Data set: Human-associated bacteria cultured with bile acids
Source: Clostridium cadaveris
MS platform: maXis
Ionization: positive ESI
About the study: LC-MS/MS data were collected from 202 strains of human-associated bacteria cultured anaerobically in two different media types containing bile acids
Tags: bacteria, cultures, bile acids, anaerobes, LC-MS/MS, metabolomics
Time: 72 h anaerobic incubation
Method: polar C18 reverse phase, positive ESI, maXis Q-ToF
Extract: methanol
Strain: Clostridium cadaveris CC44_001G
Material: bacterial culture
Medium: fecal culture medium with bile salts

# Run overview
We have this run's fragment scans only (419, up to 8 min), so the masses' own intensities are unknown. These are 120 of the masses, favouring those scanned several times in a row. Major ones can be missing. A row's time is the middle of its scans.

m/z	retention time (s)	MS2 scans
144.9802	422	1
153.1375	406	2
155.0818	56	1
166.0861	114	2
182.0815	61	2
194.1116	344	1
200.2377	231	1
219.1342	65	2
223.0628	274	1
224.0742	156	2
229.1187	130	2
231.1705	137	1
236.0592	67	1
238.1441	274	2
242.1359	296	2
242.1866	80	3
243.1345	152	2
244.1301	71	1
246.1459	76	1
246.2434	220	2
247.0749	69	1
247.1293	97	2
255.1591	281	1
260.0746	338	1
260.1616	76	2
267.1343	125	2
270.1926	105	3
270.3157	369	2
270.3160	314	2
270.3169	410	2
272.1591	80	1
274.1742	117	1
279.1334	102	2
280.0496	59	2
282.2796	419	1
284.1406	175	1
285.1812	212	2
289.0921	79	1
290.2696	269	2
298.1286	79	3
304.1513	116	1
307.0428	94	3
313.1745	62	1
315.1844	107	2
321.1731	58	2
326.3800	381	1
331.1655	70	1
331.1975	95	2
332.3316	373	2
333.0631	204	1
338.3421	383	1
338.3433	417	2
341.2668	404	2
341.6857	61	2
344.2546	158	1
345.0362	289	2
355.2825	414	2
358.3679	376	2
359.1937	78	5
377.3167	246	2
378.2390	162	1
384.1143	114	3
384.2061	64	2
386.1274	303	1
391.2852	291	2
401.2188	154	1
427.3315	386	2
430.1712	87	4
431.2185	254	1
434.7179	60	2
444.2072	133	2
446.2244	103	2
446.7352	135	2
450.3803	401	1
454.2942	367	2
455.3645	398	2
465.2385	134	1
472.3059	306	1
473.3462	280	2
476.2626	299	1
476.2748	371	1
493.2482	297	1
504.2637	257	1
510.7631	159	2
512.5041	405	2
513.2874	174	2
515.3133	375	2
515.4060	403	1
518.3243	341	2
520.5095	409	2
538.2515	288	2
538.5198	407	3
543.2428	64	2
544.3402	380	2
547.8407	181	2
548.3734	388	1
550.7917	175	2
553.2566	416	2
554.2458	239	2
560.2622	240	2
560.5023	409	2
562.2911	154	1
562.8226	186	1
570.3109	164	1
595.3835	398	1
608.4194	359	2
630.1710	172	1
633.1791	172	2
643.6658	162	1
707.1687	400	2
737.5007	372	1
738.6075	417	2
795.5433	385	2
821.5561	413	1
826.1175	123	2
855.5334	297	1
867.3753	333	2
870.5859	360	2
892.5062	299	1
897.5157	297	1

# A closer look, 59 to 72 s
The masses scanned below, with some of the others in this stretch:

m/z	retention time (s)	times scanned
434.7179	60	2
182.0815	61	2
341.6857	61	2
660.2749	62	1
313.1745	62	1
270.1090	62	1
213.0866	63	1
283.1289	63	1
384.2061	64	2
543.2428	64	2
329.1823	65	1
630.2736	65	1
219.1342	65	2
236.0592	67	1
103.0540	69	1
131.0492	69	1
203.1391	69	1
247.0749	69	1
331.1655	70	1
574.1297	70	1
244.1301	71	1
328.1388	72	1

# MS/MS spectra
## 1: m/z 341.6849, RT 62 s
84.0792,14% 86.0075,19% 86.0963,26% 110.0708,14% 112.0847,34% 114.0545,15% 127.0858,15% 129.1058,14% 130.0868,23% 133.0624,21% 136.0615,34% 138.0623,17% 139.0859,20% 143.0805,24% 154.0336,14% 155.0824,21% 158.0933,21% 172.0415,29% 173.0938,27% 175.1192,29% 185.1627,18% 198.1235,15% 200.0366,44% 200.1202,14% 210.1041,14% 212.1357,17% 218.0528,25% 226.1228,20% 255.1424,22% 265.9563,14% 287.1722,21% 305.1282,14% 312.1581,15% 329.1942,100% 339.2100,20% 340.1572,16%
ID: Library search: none. No confident formula. Fragments with one fitting formula: 130.0868 C6H12NO2+, 114.0545 C5H8NO2+, 110.0708 C5H8N3+, 86.0963 C5H12N+. Commonly read as 86.0963 (leucine or isoleucine immonium), though other structures fit.

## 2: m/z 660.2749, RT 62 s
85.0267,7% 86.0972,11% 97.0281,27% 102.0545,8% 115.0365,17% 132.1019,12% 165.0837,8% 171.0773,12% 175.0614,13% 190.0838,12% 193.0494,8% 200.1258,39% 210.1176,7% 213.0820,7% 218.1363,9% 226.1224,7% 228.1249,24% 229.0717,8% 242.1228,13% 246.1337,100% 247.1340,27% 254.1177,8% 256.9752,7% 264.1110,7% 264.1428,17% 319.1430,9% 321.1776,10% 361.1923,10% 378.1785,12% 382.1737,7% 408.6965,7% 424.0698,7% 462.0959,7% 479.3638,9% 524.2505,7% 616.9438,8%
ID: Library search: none. No confident formula. Fragments with one fitting formula: 132.1019 C6H14NO2+, 102.0545 C4H8NO2+, 86.0972 C5H12N+.

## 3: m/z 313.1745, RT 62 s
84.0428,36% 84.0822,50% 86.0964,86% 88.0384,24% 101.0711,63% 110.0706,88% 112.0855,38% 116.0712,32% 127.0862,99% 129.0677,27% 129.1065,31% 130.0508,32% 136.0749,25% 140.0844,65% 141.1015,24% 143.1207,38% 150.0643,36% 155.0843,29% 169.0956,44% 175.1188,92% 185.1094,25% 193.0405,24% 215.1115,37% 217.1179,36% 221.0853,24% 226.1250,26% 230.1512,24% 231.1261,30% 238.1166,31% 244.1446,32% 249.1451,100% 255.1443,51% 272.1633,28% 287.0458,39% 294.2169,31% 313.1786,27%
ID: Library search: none. No confident formula. Fragments with one fitting formula: 116.0712 C5H10NO2+, 110.0706 C5H8N3+, 101.0711 C4H9N2O+, 86.0964 C5H12N+. Commonly read as 110.0706 (histidine immonium), 86.0964 (leucine or isoleucine immonium), though other structures fit.

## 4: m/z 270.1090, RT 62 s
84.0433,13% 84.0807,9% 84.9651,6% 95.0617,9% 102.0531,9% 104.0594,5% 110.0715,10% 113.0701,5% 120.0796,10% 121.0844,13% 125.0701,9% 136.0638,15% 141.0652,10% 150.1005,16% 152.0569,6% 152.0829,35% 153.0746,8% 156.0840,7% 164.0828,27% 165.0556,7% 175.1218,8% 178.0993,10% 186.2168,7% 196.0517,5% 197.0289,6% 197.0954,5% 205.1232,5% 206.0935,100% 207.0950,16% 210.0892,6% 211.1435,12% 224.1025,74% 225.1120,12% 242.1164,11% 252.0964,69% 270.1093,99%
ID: Ion formula C11H16N3O5+; adduct and structure open.

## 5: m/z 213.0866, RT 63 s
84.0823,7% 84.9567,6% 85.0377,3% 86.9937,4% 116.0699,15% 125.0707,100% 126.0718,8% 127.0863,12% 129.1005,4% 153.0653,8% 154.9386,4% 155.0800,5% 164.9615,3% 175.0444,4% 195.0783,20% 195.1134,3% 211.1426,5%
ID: Ion formula C9H13N2O4+; adduct and structure open. Estimated probability 0.97. Likely class: Carboxylic acids and derivatives. A better scan would help confirm this.
Assigned peaks: 153.0653: C7H9N2O2+ (loss of C2H4O2); 127.0863: C6H11N2O+ (loss of C3H2O3); 125.0707: C6H9N2O+ (loss of C3H4O3); 116.0699: C5H10NO2+ (loss of C4H3NO2)

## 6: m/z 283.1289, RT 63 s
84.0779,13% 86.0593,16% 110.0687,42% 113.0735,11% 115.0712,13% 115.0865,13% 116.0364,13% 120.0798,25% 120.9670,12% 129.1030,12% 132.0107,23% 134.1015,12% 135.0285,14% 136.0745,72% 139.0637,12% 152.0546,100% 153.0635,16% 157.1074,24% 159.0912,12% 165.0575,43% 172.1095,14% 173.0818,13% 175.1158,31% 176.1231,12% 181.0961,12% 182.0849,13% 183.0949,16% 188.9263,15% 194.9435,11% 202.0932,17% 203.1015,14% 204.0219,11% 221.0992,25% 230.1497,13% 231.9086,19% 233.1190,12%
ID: Ion formula C13H19N2O5+; adduct and structure open. A better scan would help confirm this.

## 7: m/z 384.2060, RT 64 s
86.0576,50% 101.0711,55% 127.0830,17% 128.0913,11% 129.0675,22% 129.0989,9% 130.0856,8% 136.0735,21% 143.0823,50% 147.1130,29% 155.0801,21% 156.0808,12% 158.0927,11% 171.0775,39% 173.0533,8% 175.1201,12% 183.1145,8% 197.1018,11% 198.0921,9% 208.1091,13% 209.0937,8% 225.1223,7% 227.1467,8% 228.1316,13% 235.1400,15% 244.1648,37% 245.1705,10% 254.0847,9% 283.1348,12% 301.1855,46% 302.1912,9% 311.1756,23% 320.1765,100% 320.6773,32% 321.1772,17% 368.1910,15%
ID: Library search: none. No confident formula. Fragments with one fitting formula: 158.0927 C6H12N3O2+, 156.0808 C11H10N+, 147.1130 C6H15N2O2+, 101.0711 C4H9N2O+.

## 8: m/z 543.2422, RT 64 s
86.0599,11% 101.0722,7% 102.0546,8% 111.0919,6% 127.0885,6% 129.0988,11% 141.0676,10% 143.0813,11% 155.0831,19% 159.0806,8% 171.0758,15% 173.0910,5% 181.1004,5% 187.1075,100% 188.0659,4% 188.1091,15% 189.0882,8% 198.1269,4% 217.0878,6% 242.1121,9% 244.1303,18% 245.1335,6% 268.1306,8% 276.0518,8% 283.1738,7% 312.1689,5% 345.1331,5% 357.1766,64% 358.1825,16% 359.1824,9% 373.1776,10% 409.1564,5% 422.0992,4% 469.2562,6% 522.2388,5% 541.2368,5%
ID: Ion C22H35N6O10+, likely [M+H]+ of C22H34N6O10; structure open. Estimated probability 0.88.
Assigned peaks: 409.1564: C14H25N4O10+; 373.1776: C20H25N2O5+; 198.1269: C14H16N+; 189.0882: C8H9N6+; 188.0659: C6H10N3O4+; 187.1075: C8H15N2O3+; 181.1004: C14H13+; 171.0758: C7H11N2O3+; 159.0806: C11H11O+; 143.0813: C6H11N2O2+; 111.0919: C6H11N2+; 102.0546: C4H8NO2+; 86.0599: C4H8NO+

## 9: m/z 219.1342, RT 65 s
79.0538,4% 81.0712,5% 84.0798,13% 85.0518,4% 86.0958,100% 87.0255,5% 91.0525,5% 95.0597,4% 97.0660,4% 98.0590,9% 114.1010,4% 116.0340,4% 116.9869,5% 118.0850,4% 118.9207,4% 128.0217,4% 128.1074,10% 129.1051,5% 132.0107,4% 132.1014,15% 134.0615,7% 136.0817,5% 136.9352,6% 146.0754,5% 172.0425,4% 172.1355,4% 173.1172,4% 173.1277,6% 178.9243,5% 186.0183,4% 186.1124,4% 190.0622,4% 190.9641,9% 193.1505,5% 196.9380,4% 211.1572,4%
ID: Ion C9H19N2O4+, likely [M+H]+ of C9H18N2O4; structure open. Estimated probability 0.89. Likely class: Carboxylic acids and derivatives.
Assigned peaks: 173.1277: C8H17N2O2+ (loss of CH2O2); 132.1014: C6H14NO2+ (loss of C3H5NO2); 128.1074: C7H14NO+ (loss of C2H5NO3); 86.0958: C5H12N+

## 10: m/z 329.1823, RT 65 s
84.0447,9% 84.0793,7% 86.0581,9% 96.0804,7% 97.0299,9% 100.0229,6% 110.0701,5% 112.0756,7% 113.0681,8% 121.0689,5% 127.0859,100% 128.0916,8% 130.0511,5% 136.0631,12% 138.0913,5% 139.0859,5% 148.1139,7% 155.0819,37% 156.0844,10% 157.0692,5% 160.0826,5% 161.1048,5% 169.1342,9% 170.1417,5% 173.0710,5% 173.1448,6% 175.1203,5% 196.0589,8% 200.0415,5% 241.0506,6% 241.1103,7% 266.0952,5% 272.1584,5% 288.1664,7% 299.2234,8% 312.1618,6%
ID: Ion formula probably C14H25N4O5+. Estimated probability 0.55.
Assigned peaks: 173.0710: C10H9N2O+; 169.1342: C9H17N2O+; 155.0819: C7H11N2O2+; 139.0859: C7H11N2O+; 138.0913: C8H12NO+; 136.0631: C7H8N2O+•; 127.0859: C6H11N2O+; 112.0756: C6H10NO+; 96.0804: C6H10N+; 84.0447: C4H6NO+

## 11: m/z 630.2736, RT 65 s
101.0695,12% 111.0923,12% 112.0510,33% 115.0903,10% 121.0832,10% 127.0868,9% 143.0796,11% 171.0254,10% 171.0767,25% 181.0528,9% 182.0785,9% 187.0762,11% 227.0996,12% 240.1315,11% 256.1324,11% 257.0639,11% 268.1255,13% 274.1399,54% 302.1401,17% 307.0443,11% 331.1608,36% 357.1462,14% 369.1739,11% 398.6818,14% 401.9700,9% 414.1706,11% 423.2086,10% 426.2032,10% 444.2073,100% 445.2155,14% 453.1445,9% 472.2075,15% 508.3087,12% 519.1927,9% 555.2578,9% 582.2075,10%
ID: Ion C25H40N7O12+, likely [M+H]+ of C25H39N7O12; structure open. A better scan would help confirm this. Estimated probability 0.79.
Assigned peaks: 519.1927: C20H31N4O12+; 426.2032: C23H28N3O5+; 423.2086: C16H31N4O9+; 369.1739: C11H25N6O8+; 357.1462: C19H21N2O5+; 307.0443: C14H11O8+; 274.1399: C11H20N3O5+; 268.1255: C7H18N5O6+; 257.0639: C7H9N6O5+; 256.1324: C16H18NO2+; 227.0996: C5H15N4O6+; 187.0762: C12H11O2+; 171.0767: C7H11N2O3+; 127.0868: C6H11N2O+; 112.0510: C4H6N3O+; 111.0923: C6H11N2+
Possible structures for C25H39N7O12 [M+H]+ (probability): CC(O)C(NC(=O)C1CCCN1C(=O)CNC(=O)C1CC(O)CN1C(=O)C(CCC(=O)O)NC(=O)CN)C(=O)NCC(=O)O (in silico), p=11%; other, p=89%

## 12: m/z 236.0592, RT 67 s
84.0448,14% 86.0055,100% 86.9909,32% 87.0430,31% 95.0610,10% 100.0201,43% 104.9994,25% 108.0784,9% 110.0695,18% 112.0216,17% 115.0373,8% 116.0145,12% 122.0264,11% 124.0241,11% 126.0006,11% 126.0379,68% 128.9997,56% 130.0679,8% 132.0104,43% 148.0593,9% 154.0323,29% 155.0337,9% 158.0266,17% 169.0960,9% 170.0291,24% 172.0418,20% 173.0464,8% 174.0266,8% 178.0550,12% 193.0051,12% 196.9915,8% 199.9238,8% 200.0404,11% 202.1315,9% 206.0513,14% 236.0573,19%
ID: Ion formula probably C8H14NO5S+. Estimated probability 0.53.
Assigned peaks: 236.0573: C8H14NO5S+ (precursor); 172.0418: C7H10NO2S+ (loss of CH2O2 + H2O); 158.0266: C6H8NO2S+ (loss of C2H6O3); 154.0323: C7H8NOS+; 130.0679: C6H12NS+; 128.9997: C5H5O2S+; 126.0379: C6H8NS+; 126.0006: C5H4NOS+; 124.0241: C2H6NO5+; 122.0264: C3H8NO2S+; 112.0216: C5H6NS+; 86.9909: C3H3OS+; 86.0055: C3H4NS+; 84.0448: C4H6NO+

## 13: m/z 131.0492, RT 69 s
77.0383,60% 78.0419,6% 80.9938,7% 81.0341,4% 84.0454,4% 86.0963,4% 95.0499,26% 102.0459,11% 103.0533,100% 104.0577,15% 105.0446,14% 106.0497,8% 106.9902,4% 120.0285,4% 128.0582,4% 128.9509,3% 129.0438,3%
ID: Ion formula C9H7O+; adduct and structure open. A better scan would help confirm this. Estimated probability 0.98.
Assigned peaks: 103.0533: C8H7+ (loss of CO); 102.0459: C8H6+•; 77.0383: C6H5+ (loss of C3H2O)

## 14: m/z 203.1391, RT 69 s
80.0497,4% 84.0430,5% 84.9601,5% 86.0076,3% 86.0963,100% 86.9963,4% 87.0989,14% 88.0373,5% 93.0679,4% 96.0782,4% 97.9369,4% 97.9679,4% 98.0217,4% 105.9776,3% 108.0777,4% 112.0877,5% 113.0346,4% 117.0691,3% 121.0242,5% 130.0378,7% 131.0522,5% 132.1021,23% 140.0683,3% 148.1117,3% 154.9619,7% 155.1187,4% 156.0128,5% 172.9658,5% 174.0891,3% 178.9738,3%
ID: Ion C9H19N2O3+, likely [M+H]+ of C9H18N2O3; structure open. Estimated probability 0.88. Likely class: Carboxylic acids and derivatives.
Assigned peaks: 155.1187: C8H15N2O+ (loss of CH4O2); 132.1021: C6H14NO2+ (loss of C3H5NO); 86.0963: C5H12N+; 80.0497: C5H6N+
Possible structures for C9H18N2O3 [M+H]+ (probability): Ala-Ile, CCC(C)C(NC(=O)C(C)N)C(=O)O, p=24%; Ala-Leu, CC(C)CC(NC(=O)C(C)N)C(=O)O, p=6%; Leu-ala, CC(C)CC(N)C(=O)NC(C)C(=O)O, p=4%; other, p=66%

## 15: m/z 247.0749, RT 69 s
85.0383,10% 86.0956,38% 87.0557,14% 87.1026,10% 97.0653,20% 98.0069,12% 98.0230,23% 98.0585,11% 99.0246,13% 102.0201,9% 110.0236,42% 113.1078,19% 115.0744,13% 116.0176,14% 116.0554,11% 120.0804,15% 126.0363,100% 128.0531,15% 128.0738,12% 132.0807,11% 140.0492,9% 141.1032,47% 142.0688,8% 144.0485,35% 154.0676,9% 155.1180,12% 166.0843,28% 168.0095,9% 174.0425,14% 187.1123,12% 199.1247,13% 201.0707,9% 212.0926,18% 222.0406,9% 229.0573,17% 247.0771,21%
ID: Ion formula probably C9H15N2O4S+. A better scan would help confirm this. Estimated probability 0.70.
Assigned peaks: 247.0771: C9H15N2O4S+ (precursor); 155.1180: C8H15N2O+ (loss of CO3S); 154.0676: C8H12NS+ (loss of CH3NO4); 144.0485: C6H10NOS+; 142.0688: C7H12NS+; 141.1032: C7H13N2O+; 132.0807: C9H10N+; 128.0531: C6H10NS+; 126.0363: C6H8NS+; 120.0804: C8H10N+; 113.1078: C6H13N2+; 110.0236: C5H4NO2+; 98.0230: C4H4NO2+; 98.0069: C4H4NS+; 97.0653: C6H9O+; 87.0557: C3H7N2O+; 86.0956: C5H12N+

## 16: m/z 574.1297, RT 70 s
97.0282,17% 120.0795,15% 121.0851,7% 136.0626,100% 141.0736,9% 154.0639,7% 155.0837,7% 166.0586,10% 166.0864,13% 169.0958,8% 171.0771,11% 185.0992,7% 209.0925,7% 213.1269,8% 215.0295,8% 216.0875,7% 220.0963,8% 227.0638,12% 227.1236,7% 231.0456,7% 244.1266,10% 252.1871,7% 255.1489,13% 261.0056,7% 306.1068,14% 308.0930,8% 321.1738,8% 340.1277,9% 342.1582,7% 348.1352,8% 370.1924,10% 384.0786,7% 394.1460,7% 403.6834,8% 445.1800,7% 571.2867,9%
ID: Ion C19H25N7O12P+, likely [M+H]+ of C19H24N7O12P; structure open. Estimated probability 0.79.
Assigned peaks: 384.0786: C13H14N5O9+; 231.0456: C4H11N2O9+; 227.1236: C7H19N2O6+; 209.0925: C10H13N2O3+; 171.0771: C7H11N2O3+; 166.0864: C9H12NO2+; 155.0837: C5H16O3P+; 97.0282: C5H5O2+
Possible structures for C19H24N7O12P [M+H]+ (probability): Nc1ncnc2c1ncn2C1OC(CO)C(OP(=O)(O)OCC2OC(n3ccc(=O)[nH]c3=O)C(O)C2O)C1O, p=21%; Uridylyladenosine, Nc1ncnc2c1ncn2C1OC(COP(=O)(O)OC2C(CO)OC(n3ccc(=O)[nH]c3=O)C2O)C(O)C1O, p=12%; Nc1ncnc2c1ncn2C1OC(COP(=O)(O)OC2C(O)C(CO)OC2n2ccc(O)nc2=O)C(O)C1O, p=5%; Nc1ncnc2c1ncn2C1OC(CC(OP(=O)(O)O)C2OC(n3ccc(=O)[nH]c3=O)C(O)C2O)C(O)C1O, p=5%; Nc1ncnc2c1ncn2C1OC(COCC2OC(n3ccc(=O)[nH]c3=O)C(O)C2O)C(O)C1OP(=O)(O)O, p=4%; other, p=53%

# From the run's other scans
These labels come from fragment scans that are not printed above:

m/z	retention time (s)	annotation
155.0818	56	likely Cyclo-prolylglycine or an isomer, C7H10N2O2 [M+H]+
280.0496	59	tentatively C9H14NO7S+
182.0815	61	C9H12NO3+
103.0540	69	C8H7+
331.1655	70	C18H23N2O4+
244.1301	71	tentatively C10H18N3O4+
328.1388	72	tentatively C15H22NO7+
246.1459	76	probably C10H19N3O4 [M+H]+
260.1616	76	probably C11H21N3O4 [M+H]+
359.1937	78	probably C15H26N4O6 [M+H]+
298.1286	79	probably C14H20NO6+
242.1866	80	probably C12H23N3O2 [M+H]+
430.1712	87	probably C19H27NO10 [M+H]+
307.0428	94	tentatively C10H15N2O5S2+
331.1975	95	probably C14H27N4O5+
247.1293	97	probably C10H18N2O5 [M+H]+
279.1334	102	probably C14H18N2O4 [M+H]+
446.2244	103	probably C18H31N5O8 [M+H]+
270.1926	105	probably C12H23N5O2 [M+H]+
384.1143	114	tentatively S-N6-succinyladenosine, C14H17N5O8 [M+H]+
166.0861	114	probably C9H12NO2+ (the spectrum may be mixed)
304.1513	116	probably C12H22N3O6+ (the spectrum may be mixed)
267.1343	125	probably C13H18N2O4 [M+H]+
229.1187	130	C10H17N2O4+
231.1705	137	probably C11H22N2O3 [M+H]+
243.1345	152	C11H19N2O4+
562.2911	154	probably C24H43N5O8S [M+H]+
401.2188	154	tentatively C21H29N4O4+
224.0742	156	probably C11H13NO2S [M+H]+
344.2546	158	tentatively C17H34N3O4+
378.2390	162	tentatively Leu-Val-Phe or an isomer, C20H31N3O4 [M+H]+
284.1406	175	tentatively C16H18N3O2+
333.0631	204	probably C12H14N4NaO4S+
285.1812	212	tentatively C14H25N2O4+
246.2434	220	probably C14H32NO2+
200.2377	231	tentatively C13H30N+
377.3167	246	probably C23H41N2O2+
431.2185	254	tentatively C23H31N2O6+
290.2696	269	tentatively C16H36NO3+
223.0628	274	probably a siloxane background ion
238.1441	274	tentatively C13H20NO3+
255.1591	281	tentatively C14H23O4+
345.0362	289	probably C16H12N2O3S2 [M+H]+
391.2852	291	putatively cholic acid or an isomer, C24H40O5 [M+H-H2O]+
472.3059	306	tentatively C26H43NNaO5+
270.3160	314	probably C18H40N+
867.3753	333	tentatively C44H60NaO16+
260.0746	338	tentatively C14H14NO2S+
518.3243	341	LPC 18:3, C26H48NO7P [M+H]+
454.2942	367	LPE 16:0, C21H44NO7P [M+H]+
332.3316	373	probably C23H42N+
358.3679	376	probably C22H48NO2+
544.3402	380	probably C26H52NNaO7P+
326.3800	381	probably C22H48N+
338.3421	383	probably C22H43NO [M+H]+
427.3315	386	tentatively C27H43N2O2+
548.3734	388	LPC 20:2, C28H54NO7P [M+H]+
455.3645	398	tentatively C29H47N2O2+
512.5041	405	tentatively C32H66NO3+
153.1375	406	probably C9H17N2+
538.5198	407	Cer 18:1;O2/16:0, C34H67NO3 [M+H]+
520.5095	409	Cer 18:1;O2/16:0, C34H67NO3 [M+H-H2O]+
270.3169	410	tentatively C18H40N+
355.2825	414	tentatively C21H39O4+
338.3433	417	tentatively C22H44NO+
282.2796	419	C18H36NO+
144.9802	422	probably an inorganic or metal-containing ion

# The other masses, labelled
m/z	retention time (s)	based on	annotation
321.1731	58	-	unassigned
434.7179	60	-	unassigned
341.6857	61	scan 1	unassigned
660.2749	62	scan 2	unassigned
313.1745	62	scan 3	unassigned
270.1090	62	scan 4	probably C11H16N3O5+
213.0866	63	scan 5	probably C9H13N2O4+
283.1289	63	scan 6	probably C13H19N2O5+
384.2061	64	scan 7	unassigned
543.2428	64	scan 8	probably C22H34N6O10 [M+H]+
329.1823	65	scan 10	tentatively C14H25N4O5+
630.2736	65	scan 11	probably C25H39N7O12 [M+H]+
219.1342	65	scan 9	probably C9H18N2O4 [M+H]+
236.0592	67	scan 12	tentatively C8H14NO5S+
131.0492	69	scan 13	probably C9H7O+
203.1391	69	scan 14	probably C9H18N2O3 [M+H]+
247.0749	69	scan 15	tentatively C9H15N2O4S+
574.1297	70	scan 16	probably C19H24N7O12P [M+H]+
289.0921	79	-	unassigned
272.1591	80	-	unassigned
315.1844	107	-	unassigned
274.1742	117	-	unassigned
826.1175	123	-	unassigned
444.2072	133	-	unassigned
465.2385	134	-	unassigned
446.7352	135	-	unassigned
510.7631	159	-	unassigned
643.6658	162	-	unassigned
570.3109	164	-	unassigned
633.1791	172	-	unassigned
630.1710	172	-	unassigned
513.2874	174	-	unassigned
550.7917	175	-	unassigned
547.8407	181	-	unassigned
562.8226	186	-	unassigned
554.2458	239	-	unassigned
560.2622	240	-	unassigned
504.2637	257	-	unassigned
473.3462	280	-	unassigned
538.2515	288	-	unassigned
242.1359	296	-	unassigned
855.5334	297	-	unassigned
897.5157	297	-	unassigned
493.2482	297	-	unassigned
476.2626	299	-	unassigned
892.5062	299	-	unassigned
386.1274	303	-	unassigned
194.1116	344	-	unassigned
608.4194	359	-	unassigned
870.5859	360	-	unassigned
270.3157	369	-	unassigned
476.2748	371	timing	probably [M+Na]+ of the molecule that gives 454.2942 (LPE 16:0)
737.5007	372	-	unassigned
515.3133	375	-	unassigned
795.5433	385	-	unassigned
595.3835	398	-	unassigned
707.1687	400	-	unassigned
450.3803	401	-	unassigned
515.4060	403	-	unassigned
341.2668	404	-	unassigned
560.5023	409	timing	probably [M+Na]+ of the molecule that gives 538.5198 (Cer 18:1;O2/16:0)
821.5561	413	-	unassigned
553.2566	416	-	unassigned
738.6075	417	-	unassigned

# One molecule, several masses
- At 367 s, 2 masses probably come from one molecule, LPE 16:0 (C21H44NO7P): 454.2942 [M+H]+ and 476.2748 [M+Na]+.
- At 407 s, 2 masses probably come from one molecule, Cer 18:1;O2/16:0 (C34H67NO3): 538.5198 [M+H]+ and 560.5023 [M+Na]+.